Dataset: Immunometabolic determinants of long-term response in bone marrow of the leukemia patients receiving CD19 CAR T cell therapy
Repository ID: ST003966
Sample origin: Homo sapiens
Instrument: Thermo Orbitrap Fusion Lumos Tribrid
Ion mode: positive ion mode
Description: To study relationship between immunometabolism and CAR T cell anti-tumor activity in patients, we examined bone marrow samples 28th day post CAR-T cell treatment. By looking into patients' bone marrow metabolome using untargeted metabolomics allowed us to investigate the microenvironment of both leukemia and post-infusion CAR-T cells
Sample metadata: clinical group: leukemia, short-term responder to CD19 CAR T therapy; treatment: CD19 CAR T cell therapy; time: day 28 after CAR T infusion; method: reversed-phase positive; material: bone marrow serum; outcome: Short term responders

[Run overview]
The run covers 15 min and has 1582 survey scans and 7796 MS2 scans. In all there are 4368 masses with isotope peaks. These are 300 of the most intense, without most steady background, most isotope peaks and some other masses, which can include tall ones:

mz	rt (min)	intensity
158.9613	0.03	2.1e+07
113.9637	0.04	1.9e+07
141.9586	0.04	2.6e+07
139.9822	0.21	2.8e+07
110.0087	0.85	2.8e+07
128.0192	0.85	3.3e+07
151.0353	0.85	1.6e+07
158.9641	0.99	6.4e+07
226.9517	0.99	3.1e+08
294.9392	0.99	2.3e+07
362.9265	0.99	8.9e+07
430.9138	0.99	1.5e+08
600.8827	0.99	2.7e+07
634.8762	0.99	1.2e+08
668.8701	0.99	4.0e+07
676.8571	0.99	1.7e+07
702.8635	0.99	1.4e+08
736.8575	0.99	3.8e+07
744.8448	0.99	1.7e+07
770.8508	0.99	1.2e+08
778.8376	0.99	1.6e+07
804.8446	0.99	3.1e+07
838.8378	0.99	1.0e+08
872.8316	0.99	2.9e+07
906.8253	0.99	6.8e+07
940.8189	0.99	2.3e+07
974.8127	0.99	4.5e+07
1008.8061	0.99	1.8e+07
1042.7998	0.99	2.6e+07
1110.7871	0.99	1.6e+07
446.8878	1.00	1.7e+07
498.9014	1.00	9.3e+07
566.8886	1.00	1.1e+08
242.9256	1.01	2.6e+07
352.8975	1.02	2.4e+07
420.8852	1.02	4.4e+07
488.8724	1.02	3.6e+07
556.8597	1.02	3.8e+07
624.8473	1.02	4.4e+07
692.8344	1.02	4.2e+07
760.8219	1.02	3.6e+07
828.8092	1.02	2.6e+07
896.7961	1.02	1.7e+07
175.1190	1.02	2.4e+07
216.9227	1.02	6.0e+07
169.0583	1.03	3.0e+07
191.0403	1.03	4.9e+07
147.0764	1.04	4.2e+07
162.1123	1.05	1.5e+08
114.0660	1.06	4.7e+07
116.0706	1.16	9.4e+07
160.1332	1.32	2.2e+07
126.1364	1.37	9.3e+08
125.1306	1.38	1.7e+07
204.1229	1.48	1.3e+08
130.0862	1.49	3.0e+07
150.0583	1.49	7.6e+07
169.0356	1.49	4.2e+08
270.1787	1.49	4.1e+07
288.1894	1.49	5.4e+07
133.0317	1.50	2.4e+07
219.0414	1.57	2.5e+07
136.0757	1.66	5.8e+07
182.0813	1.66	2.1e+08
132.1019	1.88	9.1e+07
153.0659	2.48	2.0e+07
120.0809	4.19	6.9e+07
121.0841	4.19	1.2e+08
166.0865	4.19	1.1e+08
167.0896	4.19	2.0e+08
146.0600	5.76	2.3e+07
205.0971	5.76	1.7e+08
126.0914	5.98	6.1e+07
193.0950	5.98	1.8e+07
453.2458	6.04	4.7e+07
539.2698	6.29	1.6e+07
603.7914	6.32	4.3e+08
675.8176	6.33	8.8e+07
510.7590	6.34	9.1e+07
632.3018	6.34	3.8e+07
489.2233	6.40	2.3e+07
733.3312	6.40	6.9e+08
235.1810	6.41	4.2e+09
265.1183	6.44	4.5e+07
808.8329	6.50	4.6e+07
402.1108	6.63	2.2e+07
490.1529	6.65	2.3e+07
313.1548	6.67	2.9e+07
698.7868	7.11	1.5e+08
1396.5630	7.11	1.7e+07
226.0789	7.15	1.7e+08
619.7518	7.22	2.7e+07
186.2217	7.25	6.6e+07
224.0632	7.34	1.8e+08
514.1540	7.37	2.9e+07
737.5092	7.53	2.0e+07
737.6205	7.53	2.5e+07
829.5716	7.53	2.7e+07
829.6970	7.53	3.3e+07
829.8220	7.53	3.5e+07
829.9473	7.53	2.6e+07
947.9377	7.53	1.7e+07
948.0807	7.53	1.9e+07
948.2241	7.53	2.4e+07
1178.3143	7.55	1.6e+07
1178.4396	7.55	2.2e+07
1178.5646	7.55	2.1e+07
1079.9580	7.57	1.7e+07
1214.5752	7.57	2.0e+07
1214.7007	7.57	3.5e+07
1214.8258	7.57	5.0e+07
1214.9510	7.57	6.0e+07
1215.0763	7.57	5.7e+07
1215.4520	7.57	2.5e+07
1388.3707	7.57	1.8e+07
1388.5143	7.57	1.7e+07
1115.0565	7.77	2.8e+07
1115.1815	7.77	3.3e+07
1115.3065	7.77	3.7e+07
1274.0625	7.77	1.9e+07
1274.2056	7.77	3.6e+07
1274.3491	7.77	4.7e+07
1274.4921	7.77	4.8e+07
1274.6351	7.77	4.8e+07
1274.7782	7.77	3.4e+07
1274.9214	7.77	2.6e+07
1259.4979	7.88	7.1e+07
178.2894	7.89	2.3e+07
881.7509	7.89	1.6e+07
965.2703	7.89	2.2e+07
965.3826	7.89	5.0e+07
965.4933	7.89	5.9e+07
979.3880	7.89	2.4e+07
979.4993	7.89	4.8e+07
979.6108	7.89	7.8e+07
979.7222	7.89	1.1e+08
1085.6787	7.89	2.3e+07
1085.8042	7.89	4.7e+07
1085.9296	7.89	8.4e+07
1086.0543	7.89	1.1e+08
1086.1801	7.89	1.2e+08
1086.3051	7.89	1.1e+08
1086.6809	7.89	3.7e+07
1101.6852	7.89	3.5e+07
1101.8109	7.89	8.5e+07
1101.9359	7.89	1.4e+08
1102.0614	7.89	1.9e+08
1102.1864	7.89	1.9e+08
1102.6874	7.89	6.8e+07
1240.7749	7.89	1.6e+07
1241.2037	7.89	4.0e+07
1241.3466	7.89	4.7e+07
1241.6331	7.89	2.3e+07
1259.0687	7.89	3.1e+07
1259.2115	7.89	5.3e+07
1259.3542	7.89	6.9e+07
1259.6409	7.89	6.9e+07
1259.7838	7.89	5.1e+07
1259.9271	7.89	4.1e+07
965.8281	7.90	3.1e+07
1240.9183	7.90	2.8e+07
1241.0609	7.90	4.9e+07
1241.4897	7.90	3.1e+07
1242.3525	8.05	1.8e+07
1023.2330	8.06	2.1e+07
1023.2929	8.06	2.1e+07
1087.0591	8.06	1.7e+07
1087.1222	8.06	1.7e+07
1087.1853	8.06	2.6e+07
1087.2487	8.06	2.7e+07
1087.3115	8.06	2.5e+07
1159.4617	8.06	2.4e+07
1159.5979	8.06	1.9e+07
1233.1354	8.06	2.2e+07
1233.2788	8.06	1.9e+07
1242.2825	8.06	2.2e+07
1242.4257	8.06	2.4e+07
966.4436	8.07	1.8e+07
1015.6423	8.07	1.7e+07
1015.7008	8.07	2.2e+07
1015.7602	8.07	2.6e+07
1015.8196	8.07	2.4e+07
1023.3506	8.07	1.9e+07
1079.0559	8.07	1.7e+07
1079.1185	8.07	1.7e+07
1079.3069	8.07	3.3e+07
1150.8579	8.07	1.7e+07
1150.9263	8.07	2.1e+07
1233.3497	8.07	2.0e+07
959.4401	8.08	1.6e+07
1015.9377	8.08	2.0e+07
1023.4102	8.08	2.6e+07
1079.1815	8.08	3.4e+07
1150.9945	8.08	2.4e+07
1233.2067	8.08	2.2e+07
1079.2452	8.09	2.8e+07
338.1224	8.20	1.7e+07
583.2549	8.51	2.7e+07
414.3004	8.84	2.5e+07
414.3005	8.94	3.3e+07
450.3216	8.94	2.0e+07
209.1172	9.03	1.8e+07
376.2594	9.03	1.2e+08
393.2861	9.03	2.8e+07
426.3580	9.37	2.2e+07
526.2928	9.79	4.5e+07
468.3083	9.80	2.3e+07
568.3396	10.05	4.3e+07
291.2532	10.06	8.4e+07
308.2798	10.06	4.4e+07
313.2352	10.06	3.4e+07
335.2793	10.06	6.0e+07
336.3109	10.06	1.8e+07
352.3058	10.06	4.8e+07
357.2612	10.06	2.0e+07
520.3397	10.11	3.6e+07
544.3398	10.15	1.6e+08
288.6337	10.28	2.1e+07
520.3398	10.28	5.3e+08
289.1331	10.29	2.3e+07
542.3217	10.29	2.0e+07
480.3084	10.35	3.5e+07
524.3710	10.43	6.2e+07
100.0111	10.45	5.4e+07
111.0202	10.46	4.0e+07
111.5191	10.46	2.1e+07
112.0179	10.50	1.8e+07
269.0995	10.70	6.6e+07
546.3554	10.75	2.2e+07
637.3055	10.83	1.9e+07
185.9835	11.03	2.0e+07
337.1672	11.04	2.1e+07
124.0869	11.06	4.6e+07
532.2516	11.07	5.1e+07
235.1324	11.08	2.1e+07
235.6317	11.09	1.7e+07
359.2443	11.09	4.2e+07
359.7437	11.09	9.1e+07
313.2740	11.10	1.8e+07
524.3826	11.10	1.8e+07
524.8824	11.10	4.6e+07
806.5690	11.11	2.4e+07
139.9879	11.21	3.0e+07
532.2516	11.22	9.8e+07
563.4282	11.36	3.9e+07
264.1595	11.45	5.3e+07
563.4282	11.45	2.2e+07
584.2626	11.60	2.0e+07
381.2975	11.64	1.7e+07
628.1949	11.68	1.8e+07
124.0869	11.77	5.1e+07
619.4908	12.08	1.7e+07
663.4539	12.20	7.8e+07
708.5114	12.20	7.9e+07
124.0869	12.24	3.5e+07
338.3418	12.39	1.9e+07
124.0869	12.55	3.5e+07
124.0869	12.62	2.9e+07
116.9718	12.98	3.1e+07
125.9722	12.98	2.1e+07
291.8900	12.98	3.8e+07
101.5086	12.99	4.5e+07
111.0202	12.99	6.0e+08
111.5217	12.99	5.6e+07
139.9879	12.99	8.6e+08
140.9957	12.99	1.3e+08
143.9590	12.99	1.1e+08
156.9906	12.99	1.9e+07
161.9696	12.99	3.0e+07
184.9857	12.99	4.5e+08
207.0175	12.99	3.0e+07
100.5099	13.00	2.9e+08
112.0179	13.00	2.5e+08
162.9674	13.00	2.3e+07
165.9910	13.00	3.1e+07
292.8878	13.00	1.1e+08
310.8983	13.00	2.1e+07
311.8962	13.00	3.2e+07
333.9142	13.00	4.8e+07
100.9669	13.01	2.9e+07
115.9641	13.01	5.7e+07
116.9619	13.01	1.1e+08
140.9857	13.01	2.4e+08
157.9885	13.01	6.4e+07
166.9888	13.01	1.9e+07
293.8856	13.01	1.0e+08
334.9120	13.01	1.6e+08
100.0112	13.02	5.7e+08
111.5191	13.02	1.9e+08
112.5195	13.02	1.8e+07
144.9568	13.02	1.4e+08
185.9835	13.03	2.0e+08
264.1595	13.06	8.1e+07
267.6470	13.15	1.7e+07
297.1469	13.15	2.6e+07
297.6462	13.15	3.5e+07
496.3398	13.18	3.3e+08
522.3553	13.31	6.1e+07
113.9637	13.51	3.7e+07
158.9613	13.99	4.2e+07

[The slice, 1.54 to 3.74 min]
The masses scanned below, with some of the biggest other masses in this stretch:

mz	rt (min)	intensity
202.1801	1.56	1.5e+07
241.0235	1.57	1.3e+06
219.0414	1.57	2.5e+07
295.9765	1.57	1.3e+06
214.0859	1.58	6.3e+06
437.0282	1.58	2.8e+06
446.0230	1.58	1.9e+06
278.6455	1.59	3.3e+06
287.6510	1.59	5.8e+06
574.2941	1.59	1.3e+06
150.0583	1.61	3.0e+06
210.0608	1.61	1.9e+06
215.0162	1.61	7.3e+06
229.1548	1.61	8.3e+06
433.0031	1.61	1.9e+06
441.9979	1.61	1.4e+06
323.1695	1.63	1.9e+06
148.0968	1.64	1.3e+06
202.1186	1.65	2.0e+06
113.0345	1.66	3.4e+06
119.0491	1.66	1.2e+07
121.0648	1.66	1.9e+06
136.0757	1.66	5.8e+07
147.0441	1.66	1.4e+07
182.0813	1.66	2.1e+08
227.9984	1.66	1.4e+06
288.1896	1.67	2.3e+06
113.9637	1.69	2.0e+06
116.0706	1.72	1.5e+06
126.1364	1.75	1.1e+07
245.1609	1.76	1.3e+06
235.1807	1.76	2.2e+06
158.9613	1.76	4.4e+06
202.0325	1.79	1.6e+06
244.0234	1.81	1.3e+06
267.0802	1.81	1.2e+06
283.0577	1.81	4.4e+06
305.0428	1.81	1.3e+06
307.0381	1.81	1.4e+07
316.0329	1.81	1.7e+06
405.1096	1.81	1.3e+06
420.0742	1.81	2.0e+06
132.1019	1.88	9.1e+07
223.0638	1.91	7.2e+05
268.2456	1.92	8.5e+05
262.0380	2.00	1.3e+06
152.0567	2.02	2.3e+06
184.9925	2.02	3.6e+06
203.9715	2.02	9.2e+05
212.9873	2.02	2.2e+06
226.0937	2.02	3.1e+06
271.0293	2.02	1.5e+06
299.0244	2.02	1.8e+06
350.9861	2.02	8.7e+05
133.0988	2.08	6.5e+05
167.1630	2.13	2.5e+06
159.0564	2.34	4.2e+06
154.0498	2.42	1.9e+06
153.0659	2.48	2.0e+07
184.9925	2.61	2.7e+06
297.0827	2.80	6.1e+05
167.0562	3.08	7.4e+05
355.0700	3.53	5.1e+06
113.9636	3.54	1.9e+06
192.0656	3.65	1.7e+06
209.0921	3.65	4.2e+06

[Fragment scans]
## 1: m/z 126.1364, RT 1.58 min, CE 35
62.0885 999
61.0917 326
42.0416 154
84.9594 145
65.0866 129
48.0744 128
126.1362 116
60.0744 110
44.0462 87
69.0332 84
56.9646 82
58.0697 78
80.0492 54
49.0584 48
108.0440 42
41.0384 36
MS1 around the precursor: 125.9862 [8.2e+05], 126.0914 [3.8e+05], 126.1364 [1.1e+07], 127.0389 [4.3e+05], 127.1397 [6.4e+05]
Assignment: Unassigned.

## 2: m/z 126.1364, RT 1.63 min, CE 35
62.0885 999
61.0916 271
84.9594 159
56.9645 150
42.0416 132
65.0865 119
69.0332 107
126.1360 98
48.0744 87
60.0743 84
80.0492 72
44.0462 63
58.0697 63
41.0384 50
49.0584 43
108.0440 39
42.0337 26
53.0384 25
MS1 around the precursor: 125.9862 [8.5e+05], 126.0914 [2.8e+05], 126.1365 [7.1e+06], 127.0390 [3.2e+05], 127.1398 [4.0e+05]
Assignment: No annotation.

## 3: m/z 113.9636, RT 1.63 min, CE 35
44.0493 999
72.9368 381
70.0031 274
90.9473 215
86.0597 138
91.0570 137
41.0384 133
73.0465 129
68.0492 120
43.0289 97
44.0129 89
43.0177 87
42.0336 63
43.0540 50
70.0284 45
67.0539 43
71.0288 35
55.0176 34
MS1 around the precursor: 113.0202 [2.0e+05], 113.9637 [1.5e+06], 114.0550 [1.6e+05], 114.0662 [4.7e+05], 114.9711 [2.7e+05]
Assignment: No annotation.

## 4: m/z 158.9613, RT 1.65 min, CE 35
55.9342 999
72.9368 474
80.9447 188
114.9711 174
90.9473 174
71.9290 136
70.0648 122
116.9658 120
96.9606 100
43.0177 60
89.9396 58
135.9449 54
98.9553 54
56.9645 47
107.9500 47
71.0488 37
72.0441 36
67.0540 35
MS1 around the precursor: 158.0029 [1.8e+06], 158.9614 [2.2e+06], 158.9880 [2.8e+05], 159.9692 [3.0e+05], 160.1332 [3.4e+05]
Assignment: Likely salt cluster ion.

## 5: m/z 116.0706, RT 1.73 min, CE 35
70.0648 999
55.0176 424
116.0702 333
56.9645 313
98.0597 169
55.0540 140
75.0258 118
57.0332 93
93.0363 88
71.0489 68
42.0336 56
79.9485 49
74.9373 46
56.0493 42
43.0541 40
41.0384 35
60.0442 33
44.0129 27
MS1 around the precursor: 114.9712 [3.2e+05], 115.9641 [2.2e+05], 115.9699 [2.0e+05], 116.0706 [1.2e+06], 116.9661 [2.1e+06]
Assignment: Ion formula C5H10NO2+; adduct and structure open.
Peak formulas, by exact mass:
  116.0702 precursor
  98.0597 C5H8NO+ loss of H2O
  71.0489 C4H7O+ loss of CH3NO
  70.0648 C4H8N+ loss of CH2O2
  57.0332 C3H5O+ loss of C2H5NO
  56.0493 C3H6N+ loss of C2H4O2
  55.0540 C4H7+ loss of CH3NO2
  55.0176 C3H3O+ loss of C2H7NO
  43.0541 C3H7+ loss of C2H3NO2
  42.0336 C2H4N+ loss of C3H6O2

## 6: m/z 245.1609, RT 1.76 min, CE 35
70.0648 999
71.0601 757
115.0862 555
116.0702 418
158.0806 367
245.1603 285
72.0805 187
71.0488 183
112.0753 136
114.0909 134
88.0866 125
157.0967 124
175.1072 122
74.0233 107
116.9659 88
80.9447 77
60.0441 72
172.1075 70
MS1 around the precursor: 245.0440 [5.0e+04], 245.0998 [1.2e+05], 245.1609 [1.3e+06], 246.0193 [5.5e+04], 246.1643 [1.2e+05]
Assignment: C10H21N4O3+; most likely C10H20N4O3 as [M+H]+. No structure assigned.
Peak formulas, by exact mass:
  245.1603 precursor
  175.1072 C7H15N2O3+ loss of C3H6N2
  172.1075 C7H14N3O2+ loss of C3H7NO
  158.0806 C7H12NO3+ loss of C3H9N3
  157.0967 C7H13N2O2+ loss of C3H8N2O
  116.0702 C5H10NO2+
  115.0862 C5H11N2O+
  114.0909 C6H12NO+
  112.0753 C6H10NO+
  88.0866 C3H10N3+
  74.0233 C2H4NO2+
  72.0805 C4H10N+
  71.0601 C3H7N2+
  71.0488 C4H7O+
  70.0648 C4H8N+
  60.0441 C2H6NO+
Chance of each structure for C10H20N4O3 [M+H]+:
  CN=C(NC)NCCCC(NC(C)=O)C(=O)O (in silico): 0.22
  none of these: 0.78

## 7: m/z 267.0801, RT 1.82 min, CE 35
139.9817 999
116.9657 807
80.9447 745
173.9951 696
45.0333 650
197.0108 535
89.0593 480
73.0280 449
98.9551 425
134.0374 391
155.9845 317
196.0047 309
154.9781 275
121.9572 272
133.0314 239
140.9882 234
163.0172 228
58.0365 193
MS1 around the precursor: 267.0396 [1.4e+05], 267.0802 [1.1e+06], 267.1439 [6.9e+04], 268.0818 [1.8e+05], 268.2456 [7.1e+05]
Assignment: No annotation.

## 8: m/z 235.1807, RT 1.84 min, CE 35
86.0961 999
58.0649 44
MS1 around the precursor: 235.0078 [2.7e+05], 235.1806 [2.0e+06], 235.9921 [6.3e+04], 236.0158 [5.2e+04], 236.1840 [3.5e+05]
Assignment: C14H23N2O+; most likely C14H22N2O as [M+H]+. No structure assigned.
Peak formulas, by exact mass:
  86.0961 C5H12N+
  58.0649 C3H8N+

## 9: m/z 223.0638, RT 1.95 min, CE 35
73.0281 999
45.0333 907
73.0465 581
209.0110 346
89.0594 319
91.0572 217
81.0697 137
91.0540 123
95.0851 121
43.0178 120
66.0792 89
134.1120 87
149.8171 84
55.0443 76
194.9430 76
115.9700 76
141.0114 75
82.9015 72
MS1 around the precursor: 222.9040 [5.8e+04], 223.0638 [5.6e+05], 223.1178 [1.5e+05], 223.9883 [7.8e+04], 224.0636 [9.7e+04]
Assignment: Not annotated.

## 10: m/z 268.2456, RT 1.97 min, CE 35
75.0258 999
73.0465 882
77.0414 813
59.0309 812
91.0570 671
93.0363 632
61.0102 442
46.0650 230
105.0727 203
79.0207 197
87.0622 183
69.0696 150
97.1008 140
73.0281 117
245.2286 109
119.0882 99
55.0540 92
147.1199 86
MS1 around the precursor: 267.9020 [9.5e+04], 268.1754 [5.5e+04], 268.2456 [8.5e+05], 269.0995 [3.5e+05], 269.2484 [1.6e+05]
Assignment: No annotation.

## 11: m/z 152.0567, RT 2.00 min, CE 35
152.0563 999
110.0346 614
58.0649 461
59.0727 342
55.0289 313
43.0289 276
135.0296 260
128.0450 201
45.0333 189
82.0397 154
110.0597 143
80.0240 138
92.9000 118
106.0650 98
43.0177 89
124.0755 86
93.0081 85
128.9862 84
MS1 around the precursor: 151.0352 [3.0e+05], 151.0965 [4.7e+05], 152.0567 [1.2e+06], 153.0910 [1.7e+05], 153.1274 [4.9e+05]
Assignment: Ion formula C5H6N5O+; adduct and structure open. Possibly formed in the source.
Peak formulas, by exact mass:
  152.0563 precursor
  135.0296 C5H3N4O+ loss of NH3
  110.0346 C4H4N3O+ loss of CH2N2
  93.0081 C4HN2O+ loss of CH5N3
  82.0397 C3H4N3+ loss of C2H2N2O
  80.0240 C3H2N3+ loss of C2H4N2O
  55.0289 C2H3N2+ loss of C3H3N3O
  43.0177 C2H3O+

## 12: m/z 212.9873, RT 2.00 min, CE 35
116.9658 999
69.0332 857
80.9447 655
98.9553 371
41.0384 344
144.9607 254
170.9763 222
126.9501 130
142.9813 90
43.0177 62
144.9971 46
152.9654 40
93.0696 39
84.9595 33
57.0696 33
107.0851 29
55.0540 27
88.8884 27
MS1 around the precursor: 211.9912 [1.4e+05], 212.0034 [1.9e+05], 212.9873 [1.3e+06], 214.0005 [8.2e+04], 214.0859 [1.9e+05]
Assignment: Neutral losses: C2H2O to 170.9763, C5H8O4 to 80.9447.

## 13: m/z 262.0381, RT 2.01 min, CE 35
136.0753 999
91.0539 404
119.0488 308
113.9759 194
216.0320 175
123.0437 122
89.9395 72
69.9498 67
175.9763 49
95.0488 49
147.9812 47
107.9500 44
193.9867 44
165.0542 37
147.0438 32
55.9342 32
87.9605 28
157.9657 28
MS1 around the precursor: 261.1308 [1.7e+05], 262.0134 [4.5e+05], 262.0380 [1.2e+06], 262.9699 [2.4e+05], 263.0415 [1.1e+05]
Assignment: Likely tyrosine O-sulfate, NC(Cc1ccc(OS(=O)(=O)O)cc1)C(=O)O (C9H11NO6S, [M+H]+).
Peak formulas, by exact mass:
  216.0320 C8H10NO4S+ loss of CH2O2
  136.0753 C8H10NO+ tyrosine immonium
  123.0437 C7H7O2+
  119.0488 C8H7O+
  113.9759 C4H2O2S+•
  95.0488 C6H7O+
  91.0539 C7H7+ benzyl/tropylium
Chance of each structure for C9H11NO6S [M+H]+:
  tyrosine O-sulfate, NC(Cc1ccc(OS(=O)(=O)O)cc1)C(=O)O: 0.73
  none of these: 0.27

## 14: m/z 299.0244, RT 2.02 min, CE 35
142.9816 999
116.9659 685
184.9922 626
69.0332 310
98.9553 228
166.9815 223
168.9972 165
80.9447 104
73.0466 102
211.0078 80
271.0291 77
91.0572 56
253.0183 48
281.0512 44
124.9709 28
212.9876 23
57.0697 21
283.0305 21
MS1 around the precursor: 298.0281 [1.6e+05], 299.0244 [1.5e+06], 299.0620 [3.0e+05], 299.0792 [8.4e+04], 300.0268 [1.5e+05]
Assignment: Neutral losses: C5H8O4 to 166.9815.

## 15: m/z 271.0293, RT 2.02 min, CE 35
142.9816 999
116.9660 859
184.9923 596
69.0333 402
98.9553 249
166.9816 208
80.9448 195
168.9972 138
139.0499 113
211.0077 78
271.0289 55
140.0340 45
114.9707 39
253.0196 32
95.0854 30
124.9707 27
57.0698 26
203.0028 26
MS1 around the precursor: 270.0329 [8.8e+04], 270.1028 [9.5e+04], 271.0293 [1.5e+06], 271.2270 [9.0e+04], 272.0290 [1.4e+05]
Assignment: Unknown.

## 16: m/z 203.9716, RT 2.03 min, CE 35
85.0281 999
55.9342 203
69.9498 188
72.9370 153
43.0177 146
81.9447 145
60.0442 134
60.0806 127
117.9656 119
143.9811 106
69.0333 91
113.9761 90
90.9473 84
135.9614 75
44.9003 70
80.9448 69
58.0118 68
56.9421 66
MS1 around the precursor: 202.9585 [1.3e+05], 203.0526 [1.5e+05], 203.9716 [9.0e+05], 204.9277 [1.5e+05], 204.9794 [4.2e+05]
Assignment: No confident match or formula.

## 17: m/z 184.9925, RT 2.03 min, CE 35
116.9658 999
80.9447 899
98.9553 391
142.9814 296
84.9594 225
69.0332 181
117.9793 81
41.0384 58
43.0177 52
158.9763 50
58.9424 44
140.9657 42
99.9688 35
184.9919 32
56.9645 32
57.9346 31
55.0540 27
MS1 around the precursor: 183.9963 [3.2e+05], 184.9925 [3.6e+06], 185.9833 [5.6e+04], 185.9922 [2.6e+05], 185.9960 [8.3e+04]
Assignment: Likely inorganic or metal-containing ion.

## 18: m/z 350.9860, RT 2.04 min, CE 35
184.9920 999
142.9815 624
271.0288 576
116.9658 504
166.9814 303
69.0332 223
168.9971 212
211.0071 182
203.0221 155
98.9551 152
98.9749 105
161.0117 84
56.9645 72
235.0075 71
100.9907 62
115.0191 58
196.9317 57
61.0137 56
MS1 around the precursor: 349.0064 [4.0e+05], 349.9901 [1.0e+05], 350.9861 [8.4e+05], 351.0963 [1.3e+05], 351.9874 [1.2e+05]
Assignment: Neutral losses: SO3 to 271.0288.

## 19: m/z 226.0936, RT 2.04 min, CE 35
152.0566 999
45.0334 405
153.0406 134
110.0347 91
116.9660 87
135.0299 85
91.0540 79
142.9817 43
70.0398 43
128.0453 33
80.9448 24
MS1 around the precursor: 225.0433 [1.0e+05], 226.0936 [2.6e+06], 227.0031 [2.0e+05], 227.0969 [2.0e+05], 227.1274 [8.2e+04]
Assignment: Tentatively Acyclovir, Nc1nc(O)c2ncn(COCCO)c2n1 or a related isomer (C8H11N5O3, [M+H]+).
Peak formulas, by exact mass:
  153.0406 C5H5N4O2+ loss of C3H7NO
  152.0566 C5H6N5O+ loss of C3H6O2
  135.0299 C5H3N4O+ loss of C3H9NO2
  110.0347 C4H4N3O+
  45.0334 C2H5O+
Chance of each structure for C8H11N5O3 [M+H]+:
  Acyclovir, Nc1nc(O)c2ncn(COCCO)c2n1: 0.38
  2-amino-7-(2-hydroxyethoxymethyl)-1H-purin-6-one, Nc1nc2ncn(COCCO)c2c(=O)[nH]1: 0.05
  Nc1nc2nn(COCCO)cc2c(=O)[nH]1: 0.05
  6-amino-7-(2-hydroxyethoxymethyl)-1H-purin-2-one, Nc1[nH]c(=O)nc2ncn(COCCO)c12: 0.05
  2-amino-9-[2-(hydroxymethoxy)ethyl]-1H-purin-6-one, Nc1nc2c(ncn2CCOCO)c(=O)[nH]1: 0.04
  none of these: 0.43

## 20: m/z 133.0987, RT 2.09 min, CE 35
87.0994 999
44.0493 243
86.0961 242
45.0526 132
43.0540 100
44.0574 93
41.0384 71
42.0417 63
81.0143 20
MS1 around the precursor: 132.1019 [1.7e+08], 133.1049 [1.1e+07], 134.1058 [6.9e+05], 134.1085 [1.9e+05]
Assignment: No annotation. The spectrum may be mixed.

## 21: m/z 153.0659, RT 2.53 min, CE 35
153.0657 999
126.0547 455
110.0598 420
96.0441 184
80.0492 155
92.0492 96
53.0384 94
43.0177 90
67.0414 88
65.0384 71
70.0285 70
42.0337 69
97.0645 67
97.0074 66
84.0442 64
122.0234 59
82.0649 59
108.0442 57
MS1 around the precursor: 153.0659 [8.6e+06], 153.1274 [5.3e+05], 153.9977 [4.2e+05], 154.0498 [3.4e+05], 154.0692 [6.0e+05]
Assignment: [M+H]+ of C7H8N2O2: N1-Methyl-2-pyridone-5-carboxamide, Cn1cc(C(N)=O)ccc1=O, or an isomer much like it.
Peak formulas, by exact mass:
  153.0657 precursor
  126.0547 C6H8NO2+ loss of HCN
  122.0234 C6H4NO2+ loss of CH5N
  110.0598 C6H8NO+ loss of HNCO
  108.0442 C6H6NO+ loss of CH3NO
  97.0645 C6H9O+ loss of CN2O
  96.0441 C5H6NO+ loss of C2H3NO
  92.0492 C6H6N+ loss of CH3NO2
  84.0442 C4H6NO+ loss of C3H3NO
  82.0649 C5H8N+ loss of C2HNO2
  80.0492 C5H6N+ loss of C2H3NO2
  70.0285 C3H4NO+ loss of C4H5NO
  65.0384 C5H5+ loss of C2H4N2O2
  53.0384 C4H5+
  43.0177 C2H3O+
  42.0337 C2H4N+
Chance of each structure for C7H8N2O2 [M+H]+:
  N1-Methyl-2-pyridone-5-carboxamide, Cn1cc(C(N)=O)ccc1=O: 0.46
  none of these: 0.54

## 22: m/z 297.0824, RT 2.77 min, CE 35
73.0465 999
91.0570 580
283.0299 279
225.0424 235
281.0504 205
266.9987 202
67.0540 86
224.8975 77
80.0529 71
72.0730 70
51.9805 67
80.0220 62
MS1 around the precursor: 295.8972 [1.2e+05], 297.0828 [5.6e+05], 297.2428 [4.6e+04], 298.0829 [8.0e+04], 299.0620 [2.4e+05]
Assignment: Reads as iron adduct ion (FeC10H25O4S+).

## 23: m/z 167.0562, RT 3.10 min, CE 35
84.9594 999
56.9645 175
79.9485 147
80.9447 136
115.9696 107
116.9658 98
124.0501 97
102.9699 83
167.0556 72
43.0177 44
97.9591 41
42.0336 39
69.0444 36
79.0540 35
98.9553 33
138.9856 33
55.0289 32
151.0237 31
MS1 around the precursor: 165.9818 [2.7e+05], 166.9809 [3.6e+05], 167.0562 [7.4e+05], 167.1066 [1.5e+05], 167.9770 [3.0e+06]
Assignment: Ion formula C6H7N4O2+; adduct and structure open. This scan alone may not settle the call. Much of the strong signal is not assigned to this ion.

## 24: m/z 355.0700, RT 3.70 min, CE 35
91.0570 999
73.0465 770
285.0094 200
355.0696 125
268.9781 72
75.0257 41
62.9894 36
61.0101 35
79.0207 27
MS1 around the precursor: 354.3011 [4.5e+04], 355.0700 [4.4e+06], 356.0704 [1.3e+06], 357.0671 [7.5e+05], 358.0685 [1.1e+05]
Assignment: Likely siloxane background ion.

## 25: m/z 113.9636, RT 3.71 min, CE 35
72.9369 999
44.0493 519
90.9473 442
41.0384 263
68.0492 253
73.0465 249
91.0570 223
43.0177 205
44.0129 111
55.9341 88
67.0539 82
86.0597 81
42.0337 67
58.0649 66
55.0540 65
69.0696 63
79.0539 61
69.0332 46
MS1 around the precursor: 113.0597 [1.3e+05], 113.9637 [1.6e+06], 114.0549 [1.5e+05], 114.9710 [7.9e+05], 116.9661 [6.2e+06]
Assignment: Not annotated.

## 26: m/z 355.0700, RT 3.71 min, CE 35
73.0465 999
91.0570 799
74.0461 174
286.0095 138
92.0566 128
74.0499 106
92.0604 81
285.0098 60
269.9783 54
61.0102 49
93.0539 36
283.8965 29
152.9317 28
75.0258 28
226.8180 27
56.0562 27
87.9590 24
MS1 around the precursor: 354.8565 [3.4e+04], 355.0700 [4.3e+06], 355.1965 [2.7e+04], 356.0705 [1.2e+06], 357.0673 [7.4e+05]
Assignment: Likely siloxane background ion. This scan alone may not settle the call.

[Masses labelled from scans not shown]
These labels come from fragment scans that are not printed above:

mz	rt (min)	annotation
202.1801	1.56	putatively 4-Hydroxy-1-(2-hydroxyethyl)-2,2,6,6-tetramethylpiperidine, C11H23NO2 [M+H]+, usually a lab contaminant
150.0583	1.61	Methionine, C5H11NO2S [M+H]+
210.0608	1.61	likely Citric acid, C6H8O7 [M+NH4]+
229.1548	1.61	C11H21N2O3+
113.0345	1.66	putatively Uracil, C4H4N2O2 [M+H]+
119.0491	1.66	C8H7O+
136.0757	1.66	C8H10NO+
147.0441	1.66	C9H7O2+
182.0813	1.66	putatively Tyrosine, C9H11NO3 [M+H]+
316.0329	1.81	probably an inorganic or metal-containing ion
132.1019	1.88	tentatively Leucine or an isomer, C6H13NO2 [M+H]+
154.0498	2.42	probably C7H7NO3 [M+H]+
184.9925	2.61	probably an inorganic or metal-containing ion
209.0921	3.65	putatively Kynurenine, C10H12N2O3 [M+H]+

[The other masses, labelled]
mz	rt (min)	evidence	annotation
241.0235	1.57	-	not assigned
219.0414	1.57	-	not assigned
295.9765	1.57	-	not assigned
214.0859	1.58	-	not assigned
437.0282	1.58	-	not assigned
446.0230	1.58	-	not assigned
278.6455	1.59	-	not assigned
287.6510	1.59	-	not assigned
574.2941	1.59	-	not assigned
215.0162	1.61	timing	probably [M+Na]+ of the molecule that gives 210.0608 (likely Citric acid)
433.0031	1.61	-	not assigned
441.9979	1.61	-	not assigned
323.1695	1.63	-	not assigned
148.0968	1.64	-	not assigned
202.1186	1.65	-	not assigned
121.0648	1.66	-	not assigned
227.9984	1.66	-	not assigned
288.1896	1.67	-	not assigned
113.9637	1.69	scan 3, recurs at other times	not assigned (perhaps background, or a peak's tail)
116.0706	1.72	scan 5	C5H10NO2+
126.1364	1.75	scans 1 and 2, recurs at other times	not assigned (perhaps background, or a peak's tail)
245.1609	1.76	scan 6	probably C10H20N4O3 [M+H]+
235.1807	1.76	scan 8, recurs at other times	probably C14H22N2O [M+H]+ (perhaps background, or a peak's tail)
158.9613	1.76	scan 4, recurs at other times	probably a salt cluster ion (perhaps background, or a peak's tail)
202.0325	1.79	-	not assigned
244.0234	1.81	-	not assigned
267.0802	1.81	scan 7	not assigned
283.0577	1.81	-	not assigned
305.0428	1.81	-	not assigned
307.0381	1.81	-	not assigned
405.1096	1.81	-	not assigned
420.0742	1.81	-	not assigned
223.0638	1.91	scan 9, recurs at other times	not assigned (perhaps background, or a peak's tail)
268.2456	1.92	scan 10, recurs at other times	not assigned (perhaps background, or a peak's tail)
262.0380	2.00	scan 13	likely tyrosine O-sulfate, C9H11NO6S [M+H]+
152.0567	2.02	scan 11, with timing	C5H6N5O+, probably an in-source fragment of the molecule that gives 226.0937 (tentatively Acyclovir or an isomer)
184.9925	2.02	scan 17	probably an inorganic or metal-containing ion
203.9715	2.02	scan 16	not assigned
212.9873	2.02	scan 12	not assigned
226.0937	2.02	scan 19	tentatively Acyclovir or an isomer, C8H11N5O3 [M+H]+
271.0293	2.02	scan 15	not assigned
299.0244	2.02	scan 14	not assigned
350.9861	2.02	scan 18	not assigned
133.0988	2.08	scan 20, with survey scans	probably an isotope peak of 132.1019
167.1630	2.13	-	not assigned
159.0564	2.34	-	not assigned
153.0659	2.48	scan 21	N1-Methyl-2-pyridone-5-carboxamide or an isomer, C7H8N2O2 [M+H]+
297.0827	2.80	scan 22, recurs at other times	probably an iron adduct ion (perhaps background, or a peak's tail)
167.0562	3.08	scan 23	probably C6H7N4O2+ (the spectrum may be mixed)
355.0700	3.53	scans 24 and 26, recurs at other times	probably a siloxane background ion (perhaps background, or a peak's tail)
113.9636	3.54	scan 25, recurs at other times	not assigned (perhaps background, or a peak's tail)
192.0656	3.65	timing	probably [M+H-NH3]+ of the molecule that gives 209.0921 (putatively Kynurenine)

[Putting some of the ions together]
- At 1.61 min, 2 masses probably come from one molecule, likely Citric acid (C6H8O7): 210.0608 [M+NH4]+ and 215.0162 [M+Na]+.
- At 2.02 min, 2 masses probably come from one molecule, tentatively Acyclovir or an isomer (C8H11N5O3): 226.0937 [M+H]+ and 152.0567 fragment.
- At 3.65 min, 2 masses probably come from one molecule, putatively Kynurenine (C10H12N2O3): 209.0921 [M+H]+ and 192.0656 [M+H-NH3]+.